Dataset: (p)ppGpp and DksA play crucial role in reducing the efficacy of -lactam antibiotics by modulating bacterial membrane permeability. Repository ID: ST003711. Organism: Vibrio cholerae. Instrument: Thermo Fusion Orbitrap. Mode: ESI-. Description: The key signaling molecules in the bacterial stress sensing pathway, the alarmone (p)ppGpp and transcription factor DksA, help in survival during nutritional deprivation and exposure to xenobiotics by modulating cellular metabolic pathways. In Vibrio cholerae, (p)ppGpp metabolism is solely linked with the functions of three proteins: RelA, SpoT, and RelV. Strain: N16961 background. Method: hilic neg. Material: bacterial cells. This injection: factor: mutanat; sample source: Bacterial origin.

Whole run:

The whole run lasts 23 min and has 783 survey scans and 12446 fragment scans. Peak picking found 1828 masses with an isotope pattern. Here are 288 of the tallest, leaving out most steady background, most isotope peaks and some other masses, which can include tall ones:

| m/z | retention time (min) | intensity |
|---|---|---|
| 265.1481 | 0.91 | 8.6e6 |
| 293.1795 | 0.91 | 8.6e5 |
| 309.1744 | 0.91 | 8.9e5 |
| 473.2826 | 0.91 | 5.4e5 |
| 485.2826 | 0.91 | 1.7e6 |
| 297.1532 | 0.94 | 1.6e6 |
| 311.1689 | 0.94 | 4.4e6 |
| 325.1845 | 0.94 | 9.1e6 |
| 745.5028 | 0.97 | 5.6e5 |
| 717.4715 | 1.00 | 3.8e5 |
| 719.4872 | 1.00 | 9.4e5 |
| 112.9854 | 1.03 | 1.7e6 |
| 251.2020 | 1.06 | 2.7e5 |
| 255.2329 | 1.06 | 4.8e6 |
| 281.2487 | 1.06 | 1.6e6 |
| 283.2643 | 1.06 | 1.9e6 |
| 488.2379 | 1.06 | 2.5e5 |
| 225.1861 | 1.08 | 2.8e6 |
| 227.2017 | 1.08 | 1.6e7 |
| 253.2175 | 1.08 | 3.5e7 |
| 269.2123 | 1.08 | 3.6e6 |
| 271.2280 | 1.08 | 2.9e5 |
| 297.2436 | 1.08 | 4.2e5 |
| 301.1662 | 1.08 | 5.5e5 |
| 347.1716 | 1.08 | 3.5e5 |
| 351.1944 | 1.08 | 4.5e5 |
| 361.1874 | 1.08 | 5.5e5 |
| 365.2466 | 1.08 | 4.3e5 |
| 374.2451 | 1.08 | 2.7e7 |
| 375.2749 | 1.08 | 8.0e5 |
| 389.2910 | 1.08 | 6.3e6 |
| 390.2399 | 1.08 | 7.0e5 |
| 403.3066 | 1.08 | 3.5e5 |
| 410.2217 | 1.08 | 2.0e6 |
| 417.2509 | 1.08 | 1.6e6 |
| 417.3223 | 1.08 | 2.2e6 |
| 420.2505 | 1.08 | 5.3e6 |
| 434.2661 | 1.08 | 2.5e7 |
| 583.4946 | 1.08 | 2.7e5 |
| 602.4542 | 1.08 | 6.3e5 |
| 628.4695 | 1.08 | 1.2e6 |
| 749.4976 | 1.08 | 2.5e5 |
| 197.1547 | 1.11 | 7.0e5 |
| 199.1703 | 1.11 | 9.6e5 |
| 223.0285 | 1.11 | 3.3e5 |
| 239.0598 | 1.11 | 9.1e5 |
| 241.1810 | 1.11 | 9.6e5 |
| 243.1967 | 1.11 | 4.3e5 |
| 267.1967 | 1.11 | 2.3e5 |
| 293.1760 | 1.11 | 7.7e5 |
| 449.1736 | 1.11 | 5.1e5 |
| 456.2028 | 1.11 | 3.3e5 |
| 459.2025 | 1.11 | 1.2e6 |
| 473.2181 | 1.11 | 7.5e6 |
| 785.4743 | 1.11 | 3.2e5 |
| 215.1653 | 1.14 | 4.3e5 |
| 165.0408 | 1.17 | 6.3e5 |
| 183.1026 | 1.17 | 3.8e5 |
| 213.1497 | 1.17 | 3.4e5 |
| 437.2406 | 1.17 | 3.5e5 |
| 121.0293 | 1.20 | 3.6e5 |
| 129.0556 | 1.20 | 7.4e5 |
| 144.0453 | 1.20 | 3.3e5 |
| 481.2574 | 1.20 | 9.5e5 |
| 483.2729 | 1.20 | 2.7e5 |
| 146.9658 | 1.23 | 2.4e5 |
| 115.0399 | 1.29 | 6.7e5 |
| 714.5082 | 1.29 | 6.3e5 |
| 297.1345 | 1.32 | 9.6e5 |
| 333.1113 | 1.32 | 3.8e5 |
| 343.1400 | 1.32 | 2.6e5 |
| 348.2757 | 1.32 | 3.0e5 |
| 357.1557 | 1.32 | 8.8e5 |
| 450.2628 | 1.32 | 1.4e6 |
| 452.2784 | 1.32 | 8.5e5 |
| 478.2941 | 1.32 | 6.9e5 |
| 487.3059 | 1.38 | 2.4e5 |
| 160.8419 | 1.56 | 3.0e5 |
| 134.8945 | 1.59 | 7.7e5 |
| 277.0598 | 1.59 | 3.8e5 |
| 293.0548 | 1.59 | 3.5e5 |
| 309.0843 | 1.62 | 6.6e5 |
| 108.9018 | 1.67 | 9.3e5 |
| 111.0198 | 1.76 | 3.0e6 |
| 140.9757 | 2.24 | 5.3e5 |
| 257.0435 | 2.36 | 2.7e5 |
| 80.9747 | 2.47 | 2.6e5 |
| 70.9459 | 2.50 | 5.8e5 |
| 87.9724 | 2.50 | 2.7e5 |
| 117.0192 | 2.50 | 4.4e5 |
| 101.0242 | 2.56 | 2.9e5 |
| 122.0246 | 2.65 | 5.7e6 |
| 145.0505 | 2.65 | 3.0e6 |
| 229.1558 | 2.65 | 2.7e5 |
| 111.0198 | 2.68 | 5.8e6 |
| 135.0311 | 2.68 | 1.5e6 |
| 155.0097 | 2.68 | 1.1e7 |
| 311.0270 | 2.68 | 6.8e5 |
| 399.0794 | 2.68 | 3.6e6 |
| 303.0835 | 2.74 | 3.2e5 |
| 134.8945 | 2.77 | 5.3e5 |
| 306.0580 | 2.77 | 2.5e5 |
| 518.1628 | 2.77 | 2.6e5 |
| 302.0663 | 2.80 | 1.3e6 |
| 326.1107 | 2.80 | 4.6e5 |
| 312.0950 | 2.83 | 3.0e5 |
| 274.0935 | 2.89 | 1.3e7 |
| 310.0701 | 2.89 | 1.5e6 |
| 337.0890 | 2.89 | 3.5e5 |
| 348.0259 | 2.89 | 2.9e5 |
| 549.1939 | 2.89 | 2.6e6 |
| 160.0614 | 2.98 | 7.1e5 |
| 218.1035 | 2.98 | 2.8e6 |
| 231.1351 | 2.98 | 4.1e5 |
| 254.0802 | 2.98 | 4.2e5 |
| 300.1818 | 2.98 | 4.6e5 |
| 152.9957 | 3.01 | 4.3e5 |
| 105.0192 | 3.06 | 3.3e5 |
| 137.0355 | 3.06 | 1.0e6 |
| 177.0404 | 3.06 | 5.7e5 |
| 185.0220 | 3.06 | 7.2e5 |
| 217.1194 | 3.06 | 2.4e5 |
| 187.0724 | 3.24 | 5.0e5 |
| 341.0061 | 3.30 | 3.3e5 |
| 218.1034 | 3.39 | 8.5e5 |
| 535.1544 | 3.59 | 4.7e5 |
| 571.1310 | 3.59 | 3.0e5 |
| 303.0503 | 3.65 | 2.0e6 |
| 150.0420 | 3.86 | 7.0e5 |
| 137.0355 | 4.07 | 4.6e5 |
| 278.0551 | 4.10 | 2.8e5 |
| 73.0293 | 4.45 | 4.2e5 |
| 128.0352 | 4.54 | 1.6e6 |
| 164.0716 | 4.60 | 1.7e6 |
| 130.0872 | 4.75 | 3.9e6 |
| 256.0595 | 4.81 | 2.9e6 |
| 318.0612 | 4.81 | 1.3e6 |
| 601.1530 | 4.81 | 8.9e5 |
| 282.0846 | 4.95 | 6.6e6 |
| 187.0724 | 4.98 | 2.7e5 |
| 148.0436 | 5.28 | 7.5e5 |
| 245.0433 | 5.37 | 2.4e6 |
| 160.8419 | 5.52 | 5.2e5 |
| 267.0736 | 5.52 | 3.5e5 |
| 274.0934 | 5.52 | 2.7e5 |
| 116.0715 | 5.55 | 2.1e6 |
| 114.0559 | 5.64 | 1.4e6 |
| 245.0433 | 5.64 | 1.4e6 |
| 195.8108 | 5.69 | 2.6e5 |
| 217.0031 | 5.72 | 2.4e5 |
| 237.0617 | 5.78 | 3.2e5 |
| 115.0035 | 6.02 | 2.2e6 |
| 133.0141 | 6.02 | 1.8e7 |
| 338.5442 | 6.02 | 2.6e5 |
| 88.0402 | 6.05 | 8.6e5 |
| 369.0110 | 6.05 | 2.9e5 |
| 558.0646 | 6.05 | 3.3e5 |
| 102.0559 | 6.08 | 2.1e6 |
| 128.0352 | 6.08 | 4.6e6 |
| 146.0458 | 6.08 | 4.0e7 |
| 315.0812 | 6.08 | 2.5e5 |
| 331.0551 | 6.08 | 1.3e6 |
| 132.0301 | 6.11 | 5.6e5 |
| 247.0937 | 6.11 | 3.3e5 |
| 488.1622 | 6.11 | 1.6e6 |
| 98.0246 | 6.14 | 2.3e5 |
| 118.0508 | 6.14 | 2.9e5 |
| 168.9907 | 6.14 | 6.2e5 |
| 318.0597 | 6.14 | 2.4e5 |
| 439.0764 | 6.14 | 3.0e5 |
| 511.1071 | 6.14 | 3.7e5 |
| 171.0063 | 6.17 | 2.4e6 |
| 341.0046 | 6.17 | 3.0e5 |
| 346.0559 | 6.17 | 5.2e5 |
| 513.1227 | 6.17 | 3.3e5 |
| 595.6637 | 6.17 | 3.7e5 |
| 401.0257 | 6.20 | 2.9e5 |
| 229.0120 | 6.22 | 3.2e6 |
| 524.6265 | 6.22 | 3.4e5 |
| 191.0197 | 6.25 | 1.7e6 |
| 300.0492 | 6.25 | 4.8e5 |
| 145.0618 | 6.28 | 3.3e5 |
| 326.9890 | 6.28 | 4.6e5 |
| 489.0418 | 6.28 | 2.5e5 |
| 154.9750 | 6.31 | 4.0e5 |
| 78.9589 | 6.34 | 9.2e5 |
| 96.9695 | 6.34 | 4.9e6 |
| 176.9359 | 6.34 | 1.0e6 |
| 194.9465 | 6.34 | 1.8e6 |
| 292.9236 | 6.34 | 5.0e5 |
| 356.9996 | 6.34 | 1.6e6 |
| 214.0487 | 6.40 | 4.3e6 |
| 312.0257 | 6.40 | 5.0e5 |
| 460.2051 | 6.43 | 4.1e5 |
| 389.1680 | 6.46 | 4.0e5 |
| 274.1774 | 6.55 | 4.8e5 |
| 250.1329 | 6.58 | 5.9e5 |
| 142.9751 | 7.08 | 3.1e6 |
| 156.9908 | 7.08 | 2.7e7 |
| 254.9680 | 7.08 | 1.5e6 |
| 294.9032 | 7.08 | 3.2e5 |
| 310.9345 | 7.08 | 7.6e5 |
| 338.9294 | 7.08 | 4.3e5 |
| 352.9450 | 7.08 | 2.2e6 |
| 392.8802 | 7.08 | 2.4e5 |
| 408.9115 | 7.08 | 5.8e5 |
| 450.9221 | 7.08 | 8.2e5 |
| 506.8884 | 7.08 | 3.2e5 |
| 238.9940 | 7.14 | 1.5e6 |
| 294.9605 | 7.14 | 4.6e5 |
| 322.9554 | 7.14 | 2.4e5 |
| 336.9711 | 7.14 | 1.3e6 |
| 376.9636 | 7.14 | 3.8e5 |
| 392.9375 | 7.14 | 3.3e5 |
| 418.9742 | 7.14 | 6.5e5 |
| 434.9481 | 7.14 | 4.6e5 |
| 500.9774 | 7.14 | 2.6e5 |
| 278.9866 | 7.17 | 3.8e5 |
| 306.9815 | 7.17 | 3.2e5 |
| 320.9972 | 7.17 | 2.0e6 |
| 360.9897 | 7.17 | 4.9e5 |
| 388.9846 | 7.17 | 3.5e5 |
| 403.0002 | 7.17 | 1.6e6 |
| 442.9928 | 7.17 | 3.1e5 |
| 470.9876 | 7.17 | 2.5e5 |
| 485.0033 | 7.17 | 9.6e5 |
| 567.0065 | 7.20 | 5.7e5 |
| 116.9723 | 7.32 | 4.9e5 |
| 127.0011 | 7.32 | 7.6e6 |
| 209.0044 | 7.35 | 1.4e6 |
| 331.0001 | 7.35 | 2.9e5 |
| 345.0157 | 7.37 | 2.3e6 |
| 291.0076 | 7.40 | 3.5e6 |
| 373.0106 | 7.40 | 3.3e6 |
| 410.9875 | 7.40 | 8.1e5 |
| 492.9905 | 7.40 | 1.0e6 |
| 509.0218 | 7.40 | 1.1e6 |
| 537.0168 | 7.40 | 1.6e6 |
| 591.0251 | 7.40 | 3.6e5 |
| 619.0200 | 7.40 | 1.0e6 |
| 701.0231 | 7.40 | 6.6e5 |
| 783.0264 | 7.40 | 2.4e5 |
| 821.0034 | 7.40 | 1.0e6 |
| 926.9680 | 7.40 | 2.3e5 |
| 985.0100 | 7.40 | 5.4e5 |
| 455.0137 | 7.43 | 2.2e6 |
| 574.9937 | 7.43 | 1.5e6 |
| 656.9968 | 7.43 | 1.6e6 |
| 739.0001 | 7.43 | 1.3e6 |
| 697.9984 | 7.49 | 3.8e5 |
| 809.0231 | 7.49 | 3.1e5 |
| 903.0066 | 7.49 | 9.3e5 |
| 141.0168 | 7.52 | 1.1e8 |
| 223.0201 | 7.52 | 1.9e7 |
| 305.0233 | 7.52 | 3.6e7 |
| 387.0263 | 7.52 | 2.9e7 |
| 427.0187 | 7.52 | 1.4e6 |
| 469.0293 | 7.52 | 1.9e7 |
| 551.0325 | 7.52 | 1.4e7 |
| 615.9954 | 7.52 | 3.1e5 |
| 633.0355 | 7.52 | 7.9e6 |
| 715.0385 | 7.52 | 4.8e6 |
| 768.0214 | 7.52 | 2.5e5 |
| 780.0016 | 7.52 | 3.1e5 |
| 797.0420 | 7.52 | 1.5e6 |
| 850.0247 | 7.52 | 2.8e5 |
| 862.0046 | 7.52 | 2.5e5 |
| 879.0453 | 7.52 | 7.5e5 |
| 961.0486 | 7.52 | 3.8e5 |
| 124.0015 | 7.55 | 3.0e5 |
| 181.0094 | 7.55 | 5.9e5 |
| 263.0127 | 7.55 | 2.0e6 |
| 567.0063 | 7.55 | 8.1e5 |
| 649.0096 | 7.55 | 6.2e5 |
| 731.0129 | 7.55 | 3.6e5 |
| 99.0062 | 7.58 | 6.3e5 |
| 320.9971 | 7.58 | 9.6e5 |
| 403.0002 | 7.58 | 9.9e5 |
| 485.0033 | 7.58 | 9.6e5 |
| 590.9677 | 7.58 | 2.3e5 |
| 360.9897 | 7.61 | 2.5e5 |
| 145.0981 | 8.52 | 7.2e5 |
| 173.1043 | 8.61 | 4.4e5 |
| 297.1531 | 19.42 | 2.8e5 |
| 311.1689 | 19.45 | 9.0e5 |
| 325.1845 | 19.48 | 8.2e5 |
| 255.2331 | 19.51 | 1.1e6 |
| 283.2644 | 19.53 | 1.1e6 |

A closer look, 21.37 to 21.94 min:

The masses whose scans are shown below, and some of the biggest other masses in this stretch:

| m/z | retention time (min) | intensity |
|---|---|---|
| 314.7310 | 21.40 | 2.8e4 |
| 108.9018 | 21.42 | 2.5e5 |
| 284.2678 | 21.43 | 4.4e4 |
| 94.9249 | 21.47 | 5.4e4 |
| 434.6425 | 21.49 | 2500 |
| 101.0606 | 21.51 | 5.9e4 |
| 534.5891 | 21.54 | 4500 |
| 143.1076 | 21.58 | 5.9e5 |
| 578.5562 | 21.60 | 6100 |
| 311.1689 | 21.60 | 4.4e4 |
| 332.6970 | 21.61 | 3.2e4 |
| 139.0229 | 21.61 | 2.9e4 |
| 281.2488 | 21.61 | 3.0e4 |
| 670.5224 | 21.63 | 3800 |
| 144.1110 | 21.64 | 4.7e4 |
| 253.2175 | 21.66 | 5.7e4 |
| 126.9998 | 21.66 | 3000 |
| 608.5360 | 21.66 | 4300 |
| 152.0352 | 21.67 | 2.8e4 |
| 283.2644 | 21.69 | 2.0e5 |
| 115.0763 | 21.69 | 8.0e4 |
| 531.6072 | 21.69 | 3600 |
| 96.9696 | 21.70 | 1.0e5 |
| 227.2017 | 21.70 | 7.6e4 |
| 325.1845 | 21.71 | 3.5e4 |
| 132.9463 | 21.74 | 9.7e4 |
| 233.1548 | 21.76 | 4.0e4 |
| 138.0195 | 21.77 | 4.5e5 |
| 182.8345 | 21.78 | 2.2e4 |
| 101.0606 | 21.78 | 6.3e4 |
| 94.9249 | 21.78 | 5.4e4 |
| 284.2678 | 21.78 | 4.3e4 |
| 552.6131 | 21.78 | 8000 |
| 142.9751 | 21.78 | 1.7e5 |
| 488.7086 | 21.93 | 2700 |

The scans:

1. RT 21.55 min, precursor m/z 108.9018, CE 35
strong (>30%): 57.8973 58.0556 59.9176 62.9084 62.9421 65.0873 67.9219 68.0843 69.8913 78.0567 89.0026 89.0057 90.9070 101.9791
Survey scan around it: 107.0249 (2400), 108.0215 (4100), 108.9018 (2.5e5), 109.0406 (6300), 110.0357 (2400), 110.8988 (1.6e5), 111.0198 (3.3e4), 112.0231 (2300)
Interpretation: Reads as inorganic or metal-containing ion.

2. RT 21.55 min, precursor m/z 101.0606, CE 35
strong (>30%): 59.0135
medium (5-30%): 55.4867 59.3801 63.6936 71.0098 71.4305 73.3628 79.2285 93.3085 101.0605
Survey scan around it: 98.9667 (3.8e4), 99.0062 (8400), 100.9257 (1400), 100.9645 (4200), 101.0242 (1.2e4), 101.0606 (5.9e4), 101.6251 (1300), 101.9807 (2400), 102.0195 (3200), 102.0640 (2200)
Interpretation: Neutral losses: C3H6 to 59.0135. Ion formula probably C5H9O2-.

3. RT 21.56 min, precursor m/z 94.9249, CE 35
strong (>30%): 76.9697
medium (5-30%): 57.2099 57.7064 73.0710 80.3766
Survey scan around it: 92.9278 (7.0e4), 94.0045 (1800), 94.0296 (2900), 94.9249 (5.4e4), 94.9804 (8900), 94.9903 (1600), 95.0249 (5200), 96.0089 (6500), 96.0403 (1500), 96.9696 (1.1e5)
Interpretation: Reads as inorganic or metal-containing ion. A better scan would help confirm this.

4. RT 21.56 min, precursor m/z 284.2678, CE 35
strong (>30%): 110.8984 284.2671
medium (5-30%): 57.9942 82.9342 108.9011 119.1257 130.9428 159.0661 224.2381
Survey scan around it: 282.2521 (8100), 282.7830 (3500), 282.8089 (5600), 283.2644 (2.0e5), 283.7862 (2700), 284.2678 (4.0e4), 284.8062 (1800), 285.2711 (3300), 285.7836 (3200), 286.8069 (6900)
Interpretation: Composition C18H35O2-; not identified further. What was isolated is the M+1 isotope of that ion.

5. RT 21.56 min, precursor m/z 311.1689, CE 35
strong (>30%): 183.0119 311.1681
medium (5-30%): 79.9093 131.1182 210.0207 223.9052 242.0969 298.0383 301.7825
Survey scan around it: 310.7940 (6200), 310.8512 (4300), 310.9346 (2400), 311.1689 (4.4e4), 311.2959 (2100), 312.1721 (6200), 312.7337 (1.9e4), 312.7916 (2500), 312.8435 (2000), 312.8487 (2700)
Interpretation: Ion formula probably C17H27O3S-.
Structure candidates for C17H28O3S [M-H]-, most likely first:
0.23 C11-LAS, CCCCCCC(CCCC)c1ccc(S(=O)(=O)O)cc1
0.06 4-undecan-3-ylbenzenesulfonic acid, CCCCCCCCC(CC)c1ccc(S(=O)(=O)O)cc1
0.03 4-undecylbenzenesulfonic acid, CCCCCCCCCCCc1ccc(S(=O)(=O)O)cc1
0.68 other

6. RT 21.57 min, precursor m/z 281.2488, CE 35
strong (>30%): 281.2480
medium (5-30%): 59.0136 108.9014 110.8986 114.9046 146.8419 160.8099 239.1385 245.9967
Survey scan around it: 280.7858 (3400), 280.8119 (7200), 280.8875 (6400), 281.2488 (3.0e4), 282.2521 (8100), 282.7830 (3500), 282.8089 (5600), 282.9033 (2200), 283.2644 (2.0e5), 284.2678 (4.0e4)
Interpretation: Ion formula probably C18H33O2-. A better scan would help confirm this.

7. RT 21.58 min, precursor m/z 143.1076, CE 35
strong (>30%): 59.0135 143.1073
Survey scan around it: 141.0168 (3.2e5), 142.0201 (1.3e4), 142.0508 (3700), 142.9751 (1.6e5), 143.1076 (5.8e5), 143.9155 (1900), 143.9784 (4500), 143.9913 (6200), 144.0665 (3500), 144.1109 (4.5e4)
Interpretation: Likely formula C8H16O2 ([M-H]-, ion C8H15O2-). A better scan would help confirm this.
Structure candidates for C8H16O2 [M-H]-, most likely first:
0.23 Hexyl acetate, CCCCCCOC(C)=O
0.77 other

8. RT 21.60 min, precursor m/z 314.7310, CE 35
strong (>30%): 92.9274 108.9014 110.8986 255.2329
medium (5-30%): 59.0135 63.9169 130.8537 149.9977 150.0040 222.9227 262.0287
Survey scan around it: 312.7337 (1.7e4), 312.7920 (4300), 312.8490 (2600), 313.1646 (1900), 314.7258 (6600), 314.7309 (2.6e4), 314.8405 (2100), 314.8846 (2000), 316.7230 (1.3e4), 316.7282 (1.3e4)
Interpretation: Reads as inorganic or metal-containing ion.

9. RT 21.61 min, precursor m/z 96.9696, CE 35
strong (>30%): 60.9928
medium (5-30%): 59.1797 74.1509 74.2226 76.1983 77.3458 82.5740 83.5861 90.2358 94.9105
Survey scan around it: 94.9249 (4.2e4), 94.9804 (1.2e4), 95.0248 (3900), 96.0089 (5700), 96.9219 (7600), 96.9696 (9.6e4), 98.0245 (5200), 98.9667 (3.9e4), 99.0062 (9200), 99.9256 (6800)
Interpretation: Neutral losses: HCl to 60.9928. Ion formula probably CH2ClO3-. A better scan would help confirm this.
Structure candidates, most likely first:
0.20 Carbonic acid, O=C(O)O as [M+Cl]-
0.06 chloromethanetriol, OC(O)(O)Cl as [M-H]-
0.74 other

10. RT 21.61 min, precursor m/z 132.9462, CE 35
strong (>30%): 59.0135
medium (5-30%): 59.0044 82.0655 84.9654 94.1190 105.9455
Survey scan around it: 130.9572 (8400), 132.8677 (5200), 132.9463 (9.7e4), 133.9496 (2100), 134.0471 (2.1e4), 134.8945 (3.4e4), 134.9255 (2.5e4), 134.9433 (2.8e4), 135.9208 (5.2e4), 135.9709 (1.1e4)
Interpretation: No annotation.

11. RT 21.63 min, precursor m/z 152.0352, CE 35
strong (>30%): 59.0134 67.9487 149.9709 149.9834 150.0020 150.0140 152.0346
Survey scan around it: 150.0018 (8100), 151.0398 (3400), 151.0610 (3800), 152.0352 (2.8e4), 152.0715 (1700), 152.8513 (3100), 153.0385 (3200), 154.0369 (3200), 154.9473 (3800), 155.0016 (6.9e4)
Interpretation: Composition C7H6NO3-; not identified further. A better scan would help confirm this. Some main peaks are unassigned, so the spectrum may be mixed.

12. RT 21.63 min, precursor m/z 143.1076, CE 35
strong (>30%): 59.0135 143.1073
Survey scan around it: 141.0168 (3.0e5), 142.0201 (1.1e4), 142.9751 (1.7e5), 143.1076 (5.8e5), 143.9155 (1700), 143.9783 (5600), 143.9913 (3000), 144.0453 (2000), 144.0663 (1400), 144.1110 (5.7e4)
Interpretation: Likely formula C8H16O2 ([M-H]-, ion C8H15O2-).
Structure candidates for C8H16O2 [M-H]-, most likely first:
0.27 octanoate, CCCCCCCC(=O)O
0.06 Hexyl acetate, CCCCCCOC(C)=O
0.67 other

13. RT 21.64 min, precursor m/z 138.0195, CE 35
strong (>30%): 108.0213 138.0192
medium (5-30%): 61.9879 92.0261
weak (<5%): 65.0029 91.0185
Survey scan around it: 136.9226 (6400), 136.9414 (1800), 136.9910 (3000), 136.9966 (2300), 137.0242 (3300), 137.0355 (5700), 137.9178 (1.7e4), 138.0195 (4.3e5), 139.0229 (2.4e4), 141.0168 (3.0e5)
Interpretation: Likely formula C6H5NO3 ([M-H]-, ion C6H4NO3-).

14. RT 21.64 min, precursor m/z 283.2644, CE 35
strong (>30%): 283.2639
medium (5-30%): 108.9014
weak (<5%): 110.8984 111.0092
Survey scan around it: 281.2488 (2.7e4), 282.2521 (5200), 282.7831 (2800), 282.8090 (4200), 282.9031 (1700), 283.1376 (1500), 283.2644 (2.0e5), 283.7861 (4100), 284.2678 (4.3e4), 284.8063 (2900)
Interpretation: Ion formula probably C18H35O2-.

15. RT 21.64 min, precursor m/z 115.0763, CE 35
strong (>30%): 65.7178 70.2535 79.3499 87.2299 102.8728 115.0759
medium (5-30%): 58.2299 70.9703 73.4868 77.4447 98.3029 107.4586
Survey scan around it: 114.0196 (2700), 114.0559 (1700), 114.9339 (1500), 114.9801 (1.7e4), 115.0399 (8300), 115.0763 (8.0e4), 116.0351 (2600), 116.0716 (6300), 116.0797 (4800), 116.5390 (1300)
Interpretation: Ion formula probably C6H11O2-. A better scan would help confirm this. Some main peaks are unassigned, so the spectrum may be mixed.

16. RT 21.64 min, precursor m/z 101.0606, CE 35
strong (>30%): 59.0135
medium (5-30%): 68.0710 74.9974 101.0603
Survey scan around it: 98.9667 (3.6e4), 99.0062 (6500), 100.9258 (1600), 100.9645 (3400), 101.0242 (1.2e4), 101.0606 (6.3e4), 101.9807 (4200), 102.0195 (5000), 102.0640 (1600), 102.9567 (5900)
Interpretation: Neutral losses: C3H6 to 59.0135. Ion formula probably C5H9O2-.

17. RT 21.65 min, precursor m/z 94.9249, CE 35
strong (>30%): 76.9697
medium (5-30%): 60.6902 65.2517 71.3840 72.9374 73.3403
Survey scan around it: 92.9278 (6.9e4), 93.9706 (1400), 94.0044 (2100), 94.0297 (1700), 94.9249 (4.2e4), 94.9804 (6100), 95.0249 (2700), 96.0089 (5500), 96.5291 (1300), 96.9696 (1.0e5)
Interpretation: Reads as inorganic or metal-containing ion. A better scan would help confirm this.

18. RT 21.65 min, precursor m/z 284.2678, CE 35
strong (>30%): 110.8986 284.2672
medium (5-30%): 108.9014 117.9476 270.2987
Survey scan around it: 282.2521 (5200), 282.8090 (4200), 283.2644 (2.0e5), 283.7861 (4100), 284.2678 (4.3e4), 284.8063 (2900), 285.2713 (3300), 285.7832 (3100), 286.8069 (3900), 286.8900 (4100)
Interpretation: Ion formula probably C18H35O2-. What was isolated is the M+1 isotope of that ion.

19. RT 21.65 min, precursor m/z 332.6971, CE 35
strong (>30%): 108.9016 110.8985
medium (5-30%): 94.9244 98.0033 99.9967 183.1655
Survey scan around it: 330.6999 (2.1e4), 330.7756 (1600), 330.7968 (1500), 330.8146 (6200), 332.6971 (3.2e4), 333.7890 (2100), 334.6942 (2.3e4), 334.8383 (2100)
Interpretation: Reads as inorganic or metal-containing ion.

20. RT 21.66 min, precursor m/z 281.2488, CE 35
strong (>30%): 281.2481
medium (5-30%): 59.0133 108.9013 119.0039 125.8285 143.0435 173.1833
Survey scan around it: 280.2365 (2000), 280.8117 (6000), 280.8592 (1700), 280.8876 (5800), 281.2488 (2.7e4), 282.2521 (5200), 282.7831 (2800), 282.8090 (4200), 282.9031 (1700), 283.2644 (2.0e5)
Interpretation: Ion formula probably C18H33O2-. A better scan would help confirm this.

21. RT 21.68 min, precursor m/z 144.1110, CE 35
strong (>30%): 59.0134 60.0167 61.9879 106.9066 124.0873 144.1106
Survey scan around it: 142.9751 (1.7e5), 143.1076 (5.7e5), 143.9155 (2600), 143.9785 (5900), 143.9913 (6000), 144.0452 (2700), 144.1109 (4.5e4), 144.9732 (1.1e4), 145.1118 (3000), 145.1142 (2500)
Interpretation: Composition C8H15O2-; not identified further. What was isolated is the M+1 isotope of that ion.

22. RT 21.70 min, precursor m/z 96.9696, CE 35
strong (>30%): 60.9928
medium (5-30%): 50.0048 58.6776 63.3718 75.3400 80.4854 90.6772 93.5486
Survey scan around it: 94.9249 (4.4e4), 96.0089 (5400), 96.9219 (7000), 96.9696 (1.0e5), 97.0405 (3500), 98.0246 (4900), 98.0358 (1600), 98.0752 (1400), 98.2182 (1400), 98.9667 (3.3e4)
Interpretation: Neutral losses: HCl to 60.9928. Ion formula probably CH2ClO3-. A better scan would help confirm this.
Structure candidates, most likely first:
0.20 Carbonic acid, O=C(O)O as [M+Cl]-
0.05 chloromethanetriol, OC(O)(O)Cl as [M-H]-
0.75 other

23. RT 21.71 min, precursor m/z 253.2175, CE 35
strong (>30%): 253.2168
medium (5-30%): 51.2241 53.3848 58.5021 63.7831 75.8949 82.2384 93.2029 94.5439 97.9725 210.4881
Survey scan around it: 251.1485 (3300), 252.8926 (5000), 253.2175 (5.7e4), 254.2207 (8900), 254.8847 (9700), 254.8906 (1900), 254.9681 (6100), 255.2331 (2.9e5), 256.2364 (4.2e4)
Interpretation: Ion formula probably C16H29O2-. A better scan would help confirm this.

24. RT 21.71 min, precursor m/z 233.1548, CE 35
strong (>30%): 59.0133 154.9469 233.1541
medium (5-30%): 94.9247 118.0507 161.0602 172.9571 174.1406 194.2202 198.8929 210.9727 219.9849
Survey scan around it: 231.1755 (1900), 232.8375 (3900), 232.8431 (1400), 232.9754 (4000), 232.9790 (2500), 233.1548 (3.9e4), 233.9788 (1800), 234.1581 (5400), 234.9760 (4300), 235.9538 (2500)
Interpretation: Ion formula probably C15H21O2-. A better scan would help confirm this.

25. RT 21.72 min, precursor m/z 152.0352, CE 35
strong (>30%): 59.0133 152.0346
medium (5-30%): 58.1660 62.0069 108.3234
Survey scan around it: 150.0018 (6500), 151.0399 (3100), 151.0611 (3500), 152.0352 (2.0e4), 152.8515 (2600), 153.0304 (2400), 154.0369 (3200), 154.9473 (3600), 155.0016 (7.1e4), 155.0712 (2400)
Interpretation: Composition C7H6NO3-; not identified further. A better scan would help confirm this.

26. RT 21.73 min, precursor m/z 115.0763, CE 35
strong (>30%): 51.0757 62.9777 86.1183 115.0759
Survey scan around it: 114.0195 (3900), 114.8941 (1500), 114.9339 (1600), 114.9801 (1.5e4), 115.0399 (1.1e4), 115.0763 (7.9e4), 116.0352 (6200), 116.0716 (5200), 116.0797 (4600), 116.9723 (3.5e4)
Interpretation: Ion formula probably C6H11O2-. Some main peaks are unassigned, so the spectrum may be mixed.

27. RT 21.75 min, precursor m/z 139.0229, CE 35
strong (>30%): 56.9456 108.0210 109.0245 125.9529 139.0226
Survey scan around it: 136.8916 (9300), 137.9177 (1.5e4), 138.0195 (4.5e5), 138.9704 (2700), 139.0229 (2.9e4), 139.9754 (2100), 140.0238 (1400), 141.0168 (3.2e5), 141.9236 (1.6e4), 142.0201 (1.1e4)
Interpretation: Composition C6H4NO3-; not identified further. What was isolated is the M+1 isotope of that ion.

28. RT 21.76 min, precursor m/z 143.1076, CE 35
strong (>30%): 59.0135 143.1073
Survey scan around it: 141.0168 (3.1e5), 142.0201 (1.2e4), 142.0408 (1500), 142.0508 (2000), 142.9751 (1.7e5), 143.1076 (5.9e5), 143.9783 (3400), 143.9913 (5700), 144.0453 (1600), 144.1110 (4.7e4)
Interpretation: Likely formula C8H16O2 ([M-H]-, ion C8H15O2-).
Structure candidates for C8H16O2 [M-H]-, most likely first:
0.25 Hexyl acetate, CCCCCCOC(C)=O
0.75 other

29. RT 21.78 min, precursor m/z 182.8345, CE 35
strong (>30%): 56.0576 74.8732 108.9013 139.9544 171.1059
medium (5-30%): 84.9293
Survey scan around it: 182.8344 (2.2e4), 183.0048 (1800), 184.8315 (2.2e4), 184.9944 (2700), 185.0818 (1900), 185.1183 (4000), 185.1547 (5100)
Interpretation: Reads as inorganic or metal-containing ion.

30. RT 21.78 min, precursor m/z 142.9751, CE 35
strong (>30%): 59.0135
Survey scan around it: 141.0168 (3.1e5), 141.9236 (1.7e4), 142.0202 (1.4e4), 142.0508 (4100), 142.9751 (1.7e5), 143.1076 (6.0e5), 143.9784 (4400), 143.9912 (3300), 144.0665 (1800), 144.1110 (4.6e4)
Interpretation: Ion formula probably C2H4ClO5-. Another ion of the same compound would help confirm this. The spectrum may be mixed.

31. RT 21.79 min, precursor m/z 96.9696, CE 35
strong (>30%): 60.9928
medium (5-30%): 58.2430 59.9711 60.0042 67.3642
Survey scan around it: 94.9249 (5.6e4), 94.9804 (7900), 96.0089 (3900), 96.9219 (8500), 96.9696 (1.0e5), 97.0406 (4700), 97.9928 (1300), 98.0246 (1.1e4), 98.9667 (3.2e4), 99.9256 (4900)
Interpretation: Neutral losses: HCl to 60.9928. Ion formula probably CH2ClO3-. A better scan would help confirm this.
Structure candidates, most likely first:
0.20 Carbonic acid, O=C(O)O as [M+Cl]-
0.05 chloromethanetriol, OC(O)(O)Cl as [M-H]-
0.75 other

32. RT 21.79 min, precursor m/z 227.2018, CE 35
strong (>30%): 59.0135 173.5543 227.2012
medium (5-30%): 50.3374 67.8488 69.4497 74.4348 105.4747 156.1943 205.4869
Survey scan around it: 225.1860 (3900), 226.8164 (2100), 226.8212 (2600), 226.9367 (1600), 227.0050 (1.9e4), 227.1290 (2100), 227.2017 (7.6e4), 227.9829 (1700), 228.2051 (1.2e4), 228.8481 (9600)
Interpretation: Composition C14H27O2-; not identified further. A better scan would help confirm this.

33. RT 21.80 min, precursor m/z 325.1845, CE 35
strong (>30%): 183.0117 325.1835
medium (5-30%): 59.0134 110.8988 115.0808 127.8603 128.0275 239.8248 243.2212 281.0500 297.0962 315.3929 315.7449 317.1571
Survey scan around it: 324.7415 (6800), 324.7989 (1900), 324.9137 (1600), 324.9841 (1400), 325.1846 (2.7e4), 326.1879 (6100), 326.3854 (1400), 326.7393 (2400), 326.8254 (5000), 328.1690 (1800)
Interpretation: Ion formula probably C18H29O3S-. A better scan would help confirm this.

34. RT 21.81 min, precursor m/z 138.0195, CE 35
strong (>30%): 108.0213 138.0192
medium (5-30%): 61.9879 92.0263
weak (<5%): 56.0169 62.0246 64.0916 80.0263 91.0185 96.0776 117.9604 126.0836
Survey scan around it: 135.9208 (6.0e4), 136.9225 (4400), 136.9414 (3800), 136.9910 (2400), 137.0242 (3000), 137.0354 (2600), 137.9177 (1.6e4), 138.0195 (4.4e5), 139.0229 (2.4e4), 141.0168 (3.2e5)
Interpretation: Composition C6H4NO3-; not identified further.

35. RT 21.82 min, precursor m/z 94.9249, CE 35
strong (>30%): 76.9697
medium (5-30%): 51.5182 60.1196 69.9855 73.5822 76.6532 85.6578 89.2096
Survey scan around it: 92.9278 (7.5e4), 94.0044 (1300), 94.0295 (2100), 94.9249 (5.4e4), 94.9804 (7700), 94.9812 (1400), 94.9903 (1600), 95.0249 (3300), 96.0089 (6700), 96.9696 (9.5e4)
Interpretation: Reads as inorganic or metal-containing ion. A better scan would help confirm this.

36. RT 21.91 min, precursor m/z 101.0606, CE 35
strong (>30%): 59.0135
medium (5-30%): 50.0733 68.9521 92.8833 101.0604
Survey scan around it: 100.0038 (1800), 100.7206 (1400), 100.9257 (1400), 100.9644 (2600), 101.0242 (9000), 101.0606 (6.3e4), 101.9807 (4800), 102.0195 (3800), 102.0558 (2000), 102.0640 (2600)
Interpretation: Neutral losses: C3H6 to 59.0135. Ion formula probably C5H9O2-.

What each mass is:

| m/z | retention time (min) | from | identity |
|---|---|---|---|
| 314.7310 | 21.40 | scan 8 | probably an inorganic or metal-containing ion |
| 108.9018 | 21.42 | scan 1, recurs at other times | probably an inorganic or metal-containing ion (perhaps background, or a peak's tail) |
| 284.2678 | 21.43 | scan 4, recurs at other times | perhaps an isotope peak of C18H35O2- (perhaps background, or a peak's tail) |
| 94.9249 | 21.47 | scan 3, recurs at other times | probably an inorganic or metal-containing ion (perhaps background, or a peak's tail) |
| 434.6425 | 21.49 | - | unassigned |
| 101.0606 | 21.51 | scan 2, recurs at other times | tentatively C5H9O2- (perhaps background, or a peak's tail) |
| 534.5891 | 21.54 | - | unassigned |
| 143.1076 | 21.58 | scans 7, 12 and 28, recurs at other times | probably C8H16O2 [M-H]- (perhaps background, or a peak's tail) |
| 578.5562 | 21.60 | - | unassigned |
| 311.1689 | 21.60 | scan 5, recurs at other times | tentatively C17H27O3S- (perhaps background, or a peak's tail) |
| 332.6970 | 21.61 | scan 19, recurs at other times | probably an inorganic or metal-containing ion (perhaps background, or a peak's tail) |
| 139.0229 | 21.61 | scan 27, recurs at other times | perhaps an isotope peak of C6H4NO3- (perhaps background, or a peak's tail) |
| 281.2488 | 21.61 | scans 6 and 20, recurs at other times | tentatively C18H33O2- (perhaps background, or a peak's tail) |
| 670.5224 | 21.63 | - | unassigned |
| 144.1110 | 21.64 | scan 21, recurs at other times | perhaps an isotope peak of C8H15O2- (perhaps background, or a peak's tail) |
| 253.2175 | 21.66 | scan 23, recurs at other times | tentatively C16H29O2- (perhaps background, or a peak's tail) |
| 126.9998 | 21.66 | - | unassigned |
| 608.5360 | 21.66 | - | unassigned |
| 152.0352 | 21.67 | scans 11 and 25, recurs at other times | probably C7H6NO3- (the spectrum may be mixed) (perhaps background, or a peak's tail) |
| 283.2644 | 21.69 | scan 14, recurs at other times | tentatively C18H35O2- (perhaps background, or a peak's tail) |
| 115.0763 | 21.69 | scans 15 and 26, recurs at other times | tentatively C6H11O2- (the spectrum may be mixed) (perhaps background, or a peak's tail) |
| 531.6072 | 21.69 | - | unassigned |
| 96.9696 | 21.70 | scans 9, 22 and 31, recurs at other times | tentatively CH2ClO3- (perhaps background, or a peak's tail) |
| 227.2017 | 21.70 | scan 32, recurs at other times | probably C14H27O2- (perhaps background, or a peak's tail) |
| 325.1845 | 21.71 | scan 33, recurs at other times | tentatively C18H29O3S- (perhaps background, or a peak's tail) |
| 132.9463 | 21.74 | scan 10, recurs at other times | unassigned (perhaps background, or a peak's tail) |
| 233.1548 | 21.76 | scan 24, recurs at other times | tentatively C15H21O2- (perhaps background, or a peak's tail) |
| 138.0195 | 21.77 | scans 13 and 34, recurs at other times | probably C6H5NO3 [M-H]- (perhaps background, or a peak's tail) |
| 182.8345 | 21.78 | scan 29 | probably an inorganic or metal-containing ion |
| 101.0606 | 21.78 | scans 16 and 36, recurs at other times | tentatively C5H9O2- (perhaps background, or a peak's tail) |
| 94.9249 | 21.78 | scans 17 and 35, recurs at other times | probably an inorganic or metal-containing ion (perhaps background, or a peak's tail) |
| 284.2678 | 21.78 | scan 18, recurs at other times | perhaps an isotope peak of C18H35O2- (perhaps background, or a peak's tail) |
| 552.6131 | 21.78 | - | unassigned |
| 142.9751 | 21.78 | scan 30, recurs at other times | tentatively C2H4ClO5- (the spectrum may be mixed) (perhaps background, or a peak's tail) |
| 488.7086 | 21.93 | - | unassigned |